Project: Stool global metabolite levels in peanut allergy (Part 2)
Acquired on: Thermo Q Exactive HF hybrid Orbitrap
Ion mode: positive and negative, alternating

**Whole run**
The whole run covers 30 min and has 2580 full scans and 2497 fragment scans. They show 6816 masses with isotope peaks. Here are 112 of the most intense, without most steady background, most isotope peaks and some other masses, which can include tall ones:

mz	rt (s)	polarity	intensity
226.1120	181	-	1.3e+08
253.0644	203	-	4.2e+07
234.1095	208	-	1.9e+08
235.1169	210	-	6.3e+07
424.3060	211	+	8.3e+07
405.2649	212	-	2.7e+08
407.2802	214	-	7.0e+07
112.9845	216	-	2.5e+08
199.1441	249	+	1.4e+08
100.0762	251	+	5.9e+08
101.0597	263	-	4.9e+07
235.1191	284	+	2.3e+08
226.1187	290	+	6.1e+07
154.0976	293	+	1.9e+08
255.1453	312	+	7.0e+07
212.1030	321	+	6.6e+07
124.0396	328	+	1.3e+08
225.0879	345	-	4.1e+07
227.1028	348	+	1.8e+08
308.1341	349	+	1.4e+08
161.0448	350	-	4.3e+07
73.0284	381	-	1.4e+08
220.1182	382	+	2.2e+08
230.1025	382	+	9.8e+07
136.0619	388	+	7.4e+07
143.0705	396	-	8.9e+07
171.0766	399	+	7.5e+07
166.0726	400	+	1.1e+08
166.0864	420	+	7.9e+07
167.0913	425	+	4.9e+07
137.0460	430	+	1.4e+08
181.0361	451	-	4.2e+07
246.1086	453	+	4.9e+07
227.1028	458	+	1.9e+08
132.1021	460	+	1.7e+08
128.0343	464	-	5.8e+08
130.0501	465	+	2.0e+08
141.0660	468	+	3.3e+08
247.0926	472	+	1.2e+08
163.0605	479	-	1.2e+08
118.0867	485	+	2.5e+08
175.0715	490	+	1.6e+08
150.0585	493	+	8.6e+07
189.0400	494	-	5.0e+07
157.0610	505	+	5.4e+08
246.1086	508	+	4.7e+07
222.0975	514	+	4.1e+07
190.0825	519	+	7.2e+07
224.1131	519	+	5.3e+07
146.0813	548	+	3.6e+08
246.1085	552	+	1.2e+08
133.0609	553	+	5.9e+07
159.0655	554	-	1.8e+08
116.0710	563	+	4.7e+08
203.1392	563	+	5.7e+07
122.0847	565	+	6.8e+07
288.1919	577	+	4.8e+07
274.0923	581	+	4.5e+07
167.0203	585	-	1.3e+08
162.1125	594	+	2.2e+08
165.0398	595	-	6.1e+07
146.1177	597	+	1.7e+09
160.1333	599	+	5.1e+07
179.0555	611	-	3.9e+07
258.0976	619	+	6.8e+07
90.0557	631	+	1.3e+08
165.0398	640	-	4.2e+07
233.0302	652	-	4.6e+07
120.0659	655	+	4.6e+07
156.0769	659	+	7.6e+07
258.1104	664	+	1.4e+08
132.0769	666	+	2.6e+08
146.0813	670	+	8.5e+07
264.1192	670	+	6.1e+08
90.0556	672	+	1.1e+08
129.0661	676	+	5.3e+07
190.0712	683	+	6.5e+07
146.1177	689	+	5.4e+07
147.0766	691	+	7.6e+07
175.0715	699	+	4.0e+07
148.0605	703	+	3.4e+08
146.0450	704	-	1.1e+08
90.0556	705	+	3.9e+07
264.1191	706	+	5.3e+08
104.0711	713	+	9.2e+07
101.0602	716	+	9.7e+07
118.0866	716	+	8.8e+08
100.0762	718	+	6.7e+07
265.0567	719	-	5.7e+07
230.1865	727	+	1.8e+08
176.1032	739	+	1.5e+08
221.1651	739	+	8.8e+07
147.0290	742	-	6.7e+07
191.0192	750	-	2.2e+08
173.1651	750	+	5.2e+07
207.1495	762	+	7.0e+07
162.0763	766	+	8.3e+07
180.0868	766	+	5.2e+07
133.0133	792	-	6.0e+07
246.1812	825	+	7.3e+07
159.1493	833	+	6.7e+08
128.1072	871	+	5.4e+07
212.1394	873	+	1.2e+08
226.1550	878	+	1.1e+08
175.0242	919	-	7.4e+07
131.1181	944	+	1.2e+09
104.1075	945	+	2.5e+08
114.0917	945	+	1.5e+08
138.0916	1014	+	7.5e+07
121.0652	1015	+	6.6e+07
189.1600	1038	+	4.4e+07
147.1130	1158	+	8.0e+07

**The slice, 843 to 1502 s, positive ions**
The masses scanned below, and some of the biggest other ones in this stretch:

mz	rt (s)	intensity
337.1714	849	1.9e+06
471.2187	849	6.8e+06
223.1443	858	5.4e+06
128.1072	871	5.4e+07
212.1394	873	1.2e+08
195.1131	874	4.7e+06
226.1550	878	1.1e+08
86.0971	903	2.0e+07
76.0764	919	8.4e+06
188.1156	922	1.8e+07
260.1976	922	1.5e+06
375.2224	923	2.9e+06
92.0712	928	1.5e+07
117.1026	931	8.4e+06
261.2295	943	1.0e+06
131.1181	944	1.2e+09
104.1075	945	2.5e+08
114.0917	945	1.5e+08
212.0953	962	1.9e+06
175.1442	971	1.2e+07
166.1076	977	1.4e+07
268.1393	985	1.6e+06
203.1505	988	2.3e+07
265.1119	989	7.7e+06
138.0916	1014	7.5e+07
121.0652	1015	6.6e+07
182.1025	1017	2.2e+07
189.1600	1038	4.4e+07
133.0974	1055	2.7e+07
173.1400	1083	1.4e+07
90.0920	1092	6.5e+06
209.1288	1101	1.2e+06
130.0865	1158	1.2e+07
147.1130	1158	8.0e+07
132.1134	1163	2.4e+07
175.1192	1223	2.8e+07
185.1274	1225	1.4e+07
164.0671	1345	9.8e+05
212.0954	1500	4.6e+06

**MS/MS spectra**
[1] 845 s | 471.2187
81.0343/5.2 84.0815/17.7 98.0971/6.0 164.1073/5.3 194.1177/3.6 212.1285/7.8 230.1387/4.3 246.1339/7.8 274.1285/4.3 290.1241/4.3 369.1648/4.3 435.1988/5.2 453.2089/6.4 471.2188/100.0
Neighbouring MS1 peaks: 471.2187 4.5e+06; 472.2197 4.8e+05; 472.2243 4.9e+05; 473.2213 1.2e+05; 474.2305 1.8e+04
Likely formula C18H34N2O12 ([M+H]+, ion C18H35N2O12+). (p = 0.91).
Structure candidates for C18H34N2O12 [M+H]+, most likely first: O=C(O)C(CCCCNCC(=O)C(O)C(O)C(O)CO)NCC(=O)C(O)C(O)C(O)CO, p=0.44; NC(CCCCNCC(=O)C(O)C(OC1OC(CO)C(O)C(O)C1O)C(O)CO)C(=O)O, p=0.11; NC(CCCCNCC1(O)OCC(O)C(OC2OC(CO)C(O)C(O)C2O)C1O)C(=O)O, p=0.07; none of these, p=0.38
Fragment ions: 471.2188 = precursor; 453.2089 = C18H33N2O11+ (H2O lost); 435.1988 = C18H31N2O10+ (2 H2O lost); 369.1648 = C17H25N2O7+; 290.1241 = C12H20NO7+; 274.1285 = C12H20NO6+; 246.1339 = C11H20NO5+; 230.1387 = C11H20NO4+; 212.1285 = C11H18NO3+; 194.1177 = C11H16NO2+; 164.1073 = C10H14NO+; 98.0971 = C6H12N+; 84.0815 = C5H10N+; 81.0343 = C5H5O+

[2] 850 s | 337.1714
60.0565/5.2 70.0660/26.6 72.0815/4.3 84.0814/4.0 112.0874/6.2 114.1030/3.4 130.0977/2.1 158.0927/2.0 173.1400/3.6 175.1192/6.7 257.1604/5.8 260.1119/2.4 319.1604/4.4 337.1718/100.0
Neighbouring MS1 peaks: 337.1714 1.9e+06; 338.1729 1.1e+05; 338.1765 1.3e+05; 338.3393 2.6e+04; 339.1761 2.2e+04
Likely formula C12H24N4O7 ([M+H]+, ion C12H25N4O7+). (p = 0.98).
Structure candidates for C12H24N4O7 [M+H]+, most likely first: N2-Fructopyranosylarginine, N=C(N)NCCCC(NCC1(O)OCC(O)C(O)C1O)C(=O)O, p=0.22; NC(N)=NCCCC(NCC(=O)C(O)C(O)C(O)CO)C(=O)O, p=0.09; NC(N)=NCCCC(NC1C(O)OC(CO)C(O)C1O)C(=O)O, p=0.05; none of these, p=0.64
Fragment ions: 337.1718 = precursor; 319.1604 = C12H23N4O6+ (H2O lost); 257.1604 = C11H21N4O3+ (CH4O4 lost); 175.1192 = C6H15N4O2+; 173.1400 = C7H17N4O+; 158.0927 = C6H12N3O2+; 130.0977 = C5H12N3O+; 114.1030 = C5H12N3+; 112.0874 = C5H10N3+; 84.0814 = C5H10N+; 72.0815 = C4H10N+; 70.0660 = C4H8N+

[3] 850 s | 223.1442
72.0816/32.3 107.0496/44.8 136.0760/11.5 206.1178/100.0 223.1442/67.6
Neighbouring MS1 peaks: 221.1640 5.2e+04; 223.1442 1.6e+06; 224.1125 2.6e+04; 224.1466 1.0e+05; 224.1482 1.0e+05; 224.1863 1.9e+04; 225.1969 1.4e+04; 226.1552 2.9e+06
The ion is C12H19N2O2+. (p = 1.00). Likely class: Benzene and substituted derivatives.
Fragment ions: 223.1442 = precursor; 206.1178 = C12H16NO2+ (NH3 lost); 136.0760 = C8H10NO+ (C4H9NO lost); 107.0496 = C7H7O+; 72.0816 = C4H10N+

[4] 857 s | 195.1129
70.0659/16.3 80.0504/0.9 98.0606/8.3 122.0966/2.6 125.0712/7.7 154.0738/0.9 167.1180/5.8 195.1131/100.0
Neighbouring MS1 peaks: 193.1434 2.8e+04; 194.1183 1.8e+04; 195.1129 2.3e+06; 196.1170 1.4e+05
The ion is C10H15N2O2+. (p = 1.00). Likely class: Carboxylic acids and derivatives.
Fragment ions: 195.1131 = precursor; 167.1180 = C9H15N2O+ (CO lost); 125.0712 = C6H9N2O+ (C4H6O lost); 122.0966 = C8H12N+ (C2H3NO2 lost); 98.0606 = C5H8NO+ (C5H7NO lost); 80.0504 = C5H6N+; 70.0659 = C4H8N+

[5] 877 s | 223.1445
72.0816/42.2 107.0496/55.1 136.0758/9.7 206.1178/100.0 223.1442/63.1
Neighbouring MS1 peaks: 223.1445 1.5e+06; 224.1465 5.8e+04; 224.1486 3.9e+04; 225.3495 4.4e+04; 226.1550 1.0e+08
The ion is C12H19N2O2+. (p = 1.00). Likely class: Benzene and substituted derivatives.
Fragment ions: 223.1442 = precursor; 206.1178 = C12H16NO2+ (NH3 lost); 136.0758 = C8H10NO+ (C4H9NO lost); 107.0496 = C7H7O+; 72.0816 = C4H10N+

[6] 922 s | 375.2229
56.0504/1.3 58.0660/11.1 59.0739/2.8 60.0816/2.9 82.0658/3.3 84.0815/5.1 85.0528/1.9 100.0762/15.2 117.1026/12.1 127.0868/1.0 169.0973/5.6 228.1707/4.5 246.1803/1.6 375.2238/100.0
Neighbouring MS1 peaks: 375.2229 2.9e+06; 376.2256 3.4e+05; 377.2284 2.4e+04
The ion is C16H31N4O6+. (p = 0.93). Likely class: Carboxylic acids and derivatives.
Fragment ions: 375.2238 = precursor; 246.1803 = C11H24N3O3+; 228.1707 = C11H22N3O2+; 169.0973 = C8H13N2O2+; 127.0868 = C6H11N2O+; 117.1026 = C5H13N2O+; 100.0762 = C5H10NO+; 84.0815 = C5H10N+; 82.0658 = C5H8N+; 60.0816 = C3H10N+; 58.0660 = C3H8N+; 56.0504 = C3H6N+

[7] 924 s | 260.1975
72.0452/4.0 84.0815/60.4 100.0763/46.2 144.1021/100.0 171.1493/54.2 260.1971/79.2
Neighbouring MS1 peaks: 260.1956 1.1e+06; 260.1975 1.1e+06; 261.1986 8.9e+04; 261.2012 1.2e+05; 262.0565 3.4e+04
Likely formula C12H25N3O3 ([M+H]+, ion C12H26N3O3+). (p = 0.99). Likely class: Carboxylic acids and derivatives.
Structure candidates for C12H25N3O3 [M+H]+, most likely first: CC(=O)NCCCNCCCCNCCC(=O)O (in silico), p=0.22; none of these, p=0.78
Fragment ions: 260.1971 = precursor; 171.1493 = C9H19N2O+ (C3H7NO2 lost); 144.1021 = C7H14NO2+; 100.0763 = C5H10NO+; 84.0815 = C5H10N+

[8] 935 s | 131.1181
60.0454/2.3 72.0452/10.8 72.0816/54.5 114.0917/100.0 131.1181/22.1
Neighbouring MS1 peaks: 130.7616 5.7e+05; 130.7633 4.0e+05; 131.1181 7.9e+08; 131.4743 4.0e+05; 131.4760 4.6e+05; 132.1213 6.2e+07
Tentatively N-acetylputrescine, CC(=O)NCCCCN (C6H14N2O, [M+H]+). (p = 0.53). Likely class: Carboximidic acids and derivatives.
Structure candidates for C6H14N2O [M+H]+, most likely first: N-acetylputrescine, CC(=O)NCCCCN, p=0.53; none of these, p=0.47
Fragment ions: 131.1181 = precursor; 114.0917 = C6H12NO+ (NH3 lost); 72.0816 = C4H10N+ (C2H5NO lost); 72.0452 = C3H6NO+ (C3H9N lost)

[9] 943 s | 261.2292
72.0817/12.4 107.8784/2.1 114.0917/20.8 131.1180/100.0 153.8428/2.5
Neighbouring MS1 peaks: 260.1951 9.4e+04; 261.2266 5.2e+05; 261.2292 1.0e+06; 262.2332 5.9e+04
Appears at about the same time as scan 8, and the two masses fit one molecule, C6H14N2O, as [M+H]+ there and [2M+H]+ here. Going by this scan only: Possibly a dimer of the ion at 131.1180. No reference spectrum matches. Candidate ion formulas, none certain: C12H29N4O2+, score 0.42. By mass alone: 72.0817 C4H10N+.

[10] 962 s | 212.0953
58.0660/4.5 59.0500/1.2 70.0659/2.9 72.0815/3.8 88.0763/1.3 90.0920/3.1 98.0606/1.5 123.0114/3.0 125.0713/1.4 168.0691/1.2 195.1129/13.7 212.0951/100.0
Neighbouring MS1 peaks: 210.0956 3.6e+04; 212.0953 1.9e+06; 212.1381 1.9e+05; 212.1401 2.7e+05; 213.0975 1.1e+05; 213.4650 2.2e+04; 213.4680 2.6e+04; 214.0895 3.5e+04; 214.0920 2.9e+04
Likely formula C7H17NO4S ([M+H]+, ion C7H18NO4S+). (p = 0.73). Likely class: Organic sulfonic acids and derivatives.
Structure candidates for C7H17NO4S [M+H]+, most likely first: C[N+](C)(CCO)CCCS(=O)(=O)[O-], p=0.26; none of these, p=0.74
Fragment ions: 212.0951 = precursor; 168.0691 = C5H14NO3S+ (C2H4O lost); 123.0114 = C3H7O3S+ (C4H11NO lost); 98.0606 = C5H8NO+; 90.0920 = C4H12NO+; 88.0763 = C4H10NO+; 72.0815 = C4H10N+; 70.0659 = C4H8N+; 59.0500 = C3H7O+; 58.0660 = C3H8N+

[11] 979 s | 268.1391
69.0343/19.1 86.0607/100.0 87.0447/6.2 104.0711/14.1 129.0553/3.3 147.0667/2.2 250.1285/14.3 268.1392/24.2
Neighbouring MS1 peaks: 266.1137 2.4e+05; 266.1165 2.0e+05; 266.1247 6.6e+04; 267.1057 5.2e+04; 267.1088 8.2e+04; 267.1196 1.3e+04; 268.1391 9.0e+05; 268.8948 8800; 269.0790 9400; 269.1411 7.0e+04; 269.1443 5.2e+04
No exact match. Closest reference: Hopantenic acid, CC(C)(CO)C(O)C(=O)NCCCC(=O)O ([M+H]+ 234.1336), shifted by +34.0055 (+H2O2). Likely C10H21NO7, observed as [M+H]+. Most simply two hydroxyls across a double bond, position undetermined. The scaffold is a hypothesis.
Fragment ions: 268.1392 = precursor; 250.1285 = C10H20NO6+ (H2O lost); 129.0553 = C6H9O3+; 104.0711 = C4H10NO2+; 87.0447 = C4H7O2+; 86.0607 = C4H8NO+; 69.0343 = C4H5O+

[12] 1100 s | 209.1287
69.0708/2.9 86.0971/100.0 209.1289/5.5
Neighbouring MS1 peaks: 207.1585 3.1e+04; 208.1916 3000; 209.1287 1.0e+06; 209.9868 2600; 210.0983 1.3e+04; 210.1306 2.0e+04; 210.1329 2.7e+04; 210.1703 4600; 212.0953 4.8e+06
Ion formula probably C11H17N2O2+. (p = 0.71).
Fragment ions: 209.1289 = precursor; 86.0971 = C5H12N+

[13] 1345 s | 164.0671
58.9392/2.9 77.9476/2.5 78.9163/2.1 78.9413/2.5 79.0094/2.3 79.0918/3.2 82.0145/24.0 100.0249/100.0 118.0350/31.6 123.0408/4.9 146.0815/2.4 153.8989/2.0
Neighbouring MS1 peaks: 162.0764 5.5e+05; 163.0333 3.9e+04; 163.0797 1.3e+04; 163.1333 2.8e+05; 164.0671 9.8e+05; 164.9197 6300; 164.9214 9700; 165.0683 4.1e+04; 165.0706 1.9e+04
Likely magnesium adduct ion: MgC6H10N3O+. (p = 0.56)

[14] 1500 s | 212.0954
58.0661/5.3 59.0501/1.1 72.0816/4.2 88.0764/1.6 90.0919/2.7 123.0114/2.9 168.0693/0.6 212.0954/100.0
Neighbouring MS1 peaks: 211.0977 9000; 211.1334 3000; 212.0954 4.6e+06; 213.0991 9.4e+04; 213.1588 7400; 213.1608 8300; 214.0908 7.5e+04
The ion is C7H18NO4S+. (p = 1.00). Likely class: Organic sulfonic acids and derivatives.
Fragment ions: 212.0954 = precursor; 168.0693 = C5H14NO3S+ (C2H4O lost); 123.0114 = C3H7O3S+ (C4H11NO lost); 90.0919 = C4H12NO+; 88.0764 = C4H10NO+; 72.0816 = C4H10N+; 59.0501 = C3H7O+; 58.0661 = C3H8N+

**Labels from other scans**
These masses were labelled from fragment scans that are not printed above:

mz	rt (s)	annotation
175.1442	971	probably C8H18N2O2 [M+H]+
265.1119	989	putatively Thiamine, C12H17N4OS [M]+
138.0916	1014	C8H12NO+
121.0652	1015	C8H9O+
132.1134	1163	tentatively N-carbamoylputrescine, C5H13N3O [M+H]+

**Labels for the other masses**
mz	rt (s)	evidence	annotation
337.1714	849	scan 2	probably C12H24N4O7 [M+H]+
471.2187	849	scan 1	probably C18H34N2O12 [M+H]+
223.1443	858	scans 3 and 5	C12H19N2O2+
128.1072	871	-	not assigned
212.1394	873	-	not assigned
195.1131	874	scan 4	C10H15N2O2+
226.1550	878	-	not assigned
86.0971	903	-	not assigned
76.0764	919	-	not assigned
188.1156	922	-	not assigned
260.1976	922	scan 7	probably C12H25N3O3 [M+H]+
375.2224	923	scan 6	C16H31N4O6+
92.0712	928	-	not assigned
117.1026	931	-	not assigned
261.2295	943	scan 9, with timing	probably [2M+H]+ of the molecule that gives 131.1181 (tentatively N-acetylputrescine)
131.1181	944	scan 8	tentatively N-acetylputrescine, C6H14N2O [M+H]+
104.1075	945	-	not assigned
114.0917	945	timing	probably [M+H-NH3]+ of the molecule that gives 131.1181 (tentatively N-acetylputrescine)
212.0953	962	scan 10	probably C7H17NO4S [M+H]+
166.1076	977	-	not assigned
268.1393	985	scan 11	probably C10H21NO7 [M+H]+
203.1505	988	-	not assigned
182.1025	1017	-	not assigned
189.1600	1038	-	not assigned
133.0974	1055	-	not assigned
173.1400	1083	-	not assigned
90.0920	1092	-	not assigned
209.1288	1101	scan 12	tentatively C11H17N2O2+
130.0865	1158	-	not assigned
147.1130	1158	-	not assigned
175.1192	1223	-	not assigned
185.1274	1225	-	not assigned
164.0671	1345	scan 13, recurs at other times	probably a magnesium adduct ion (perhaps background, or a peak's tail)
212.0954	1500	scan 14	C7H18NO4S+

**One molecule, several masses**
- At 944 s, 3 masses probably come from one molecule, tentatively N-acetylputrescine (C6H14N2O): 131.1181 [M+H]+, 261.2295 [2M+H]+ and 114.0917 [M+H-NH3]+.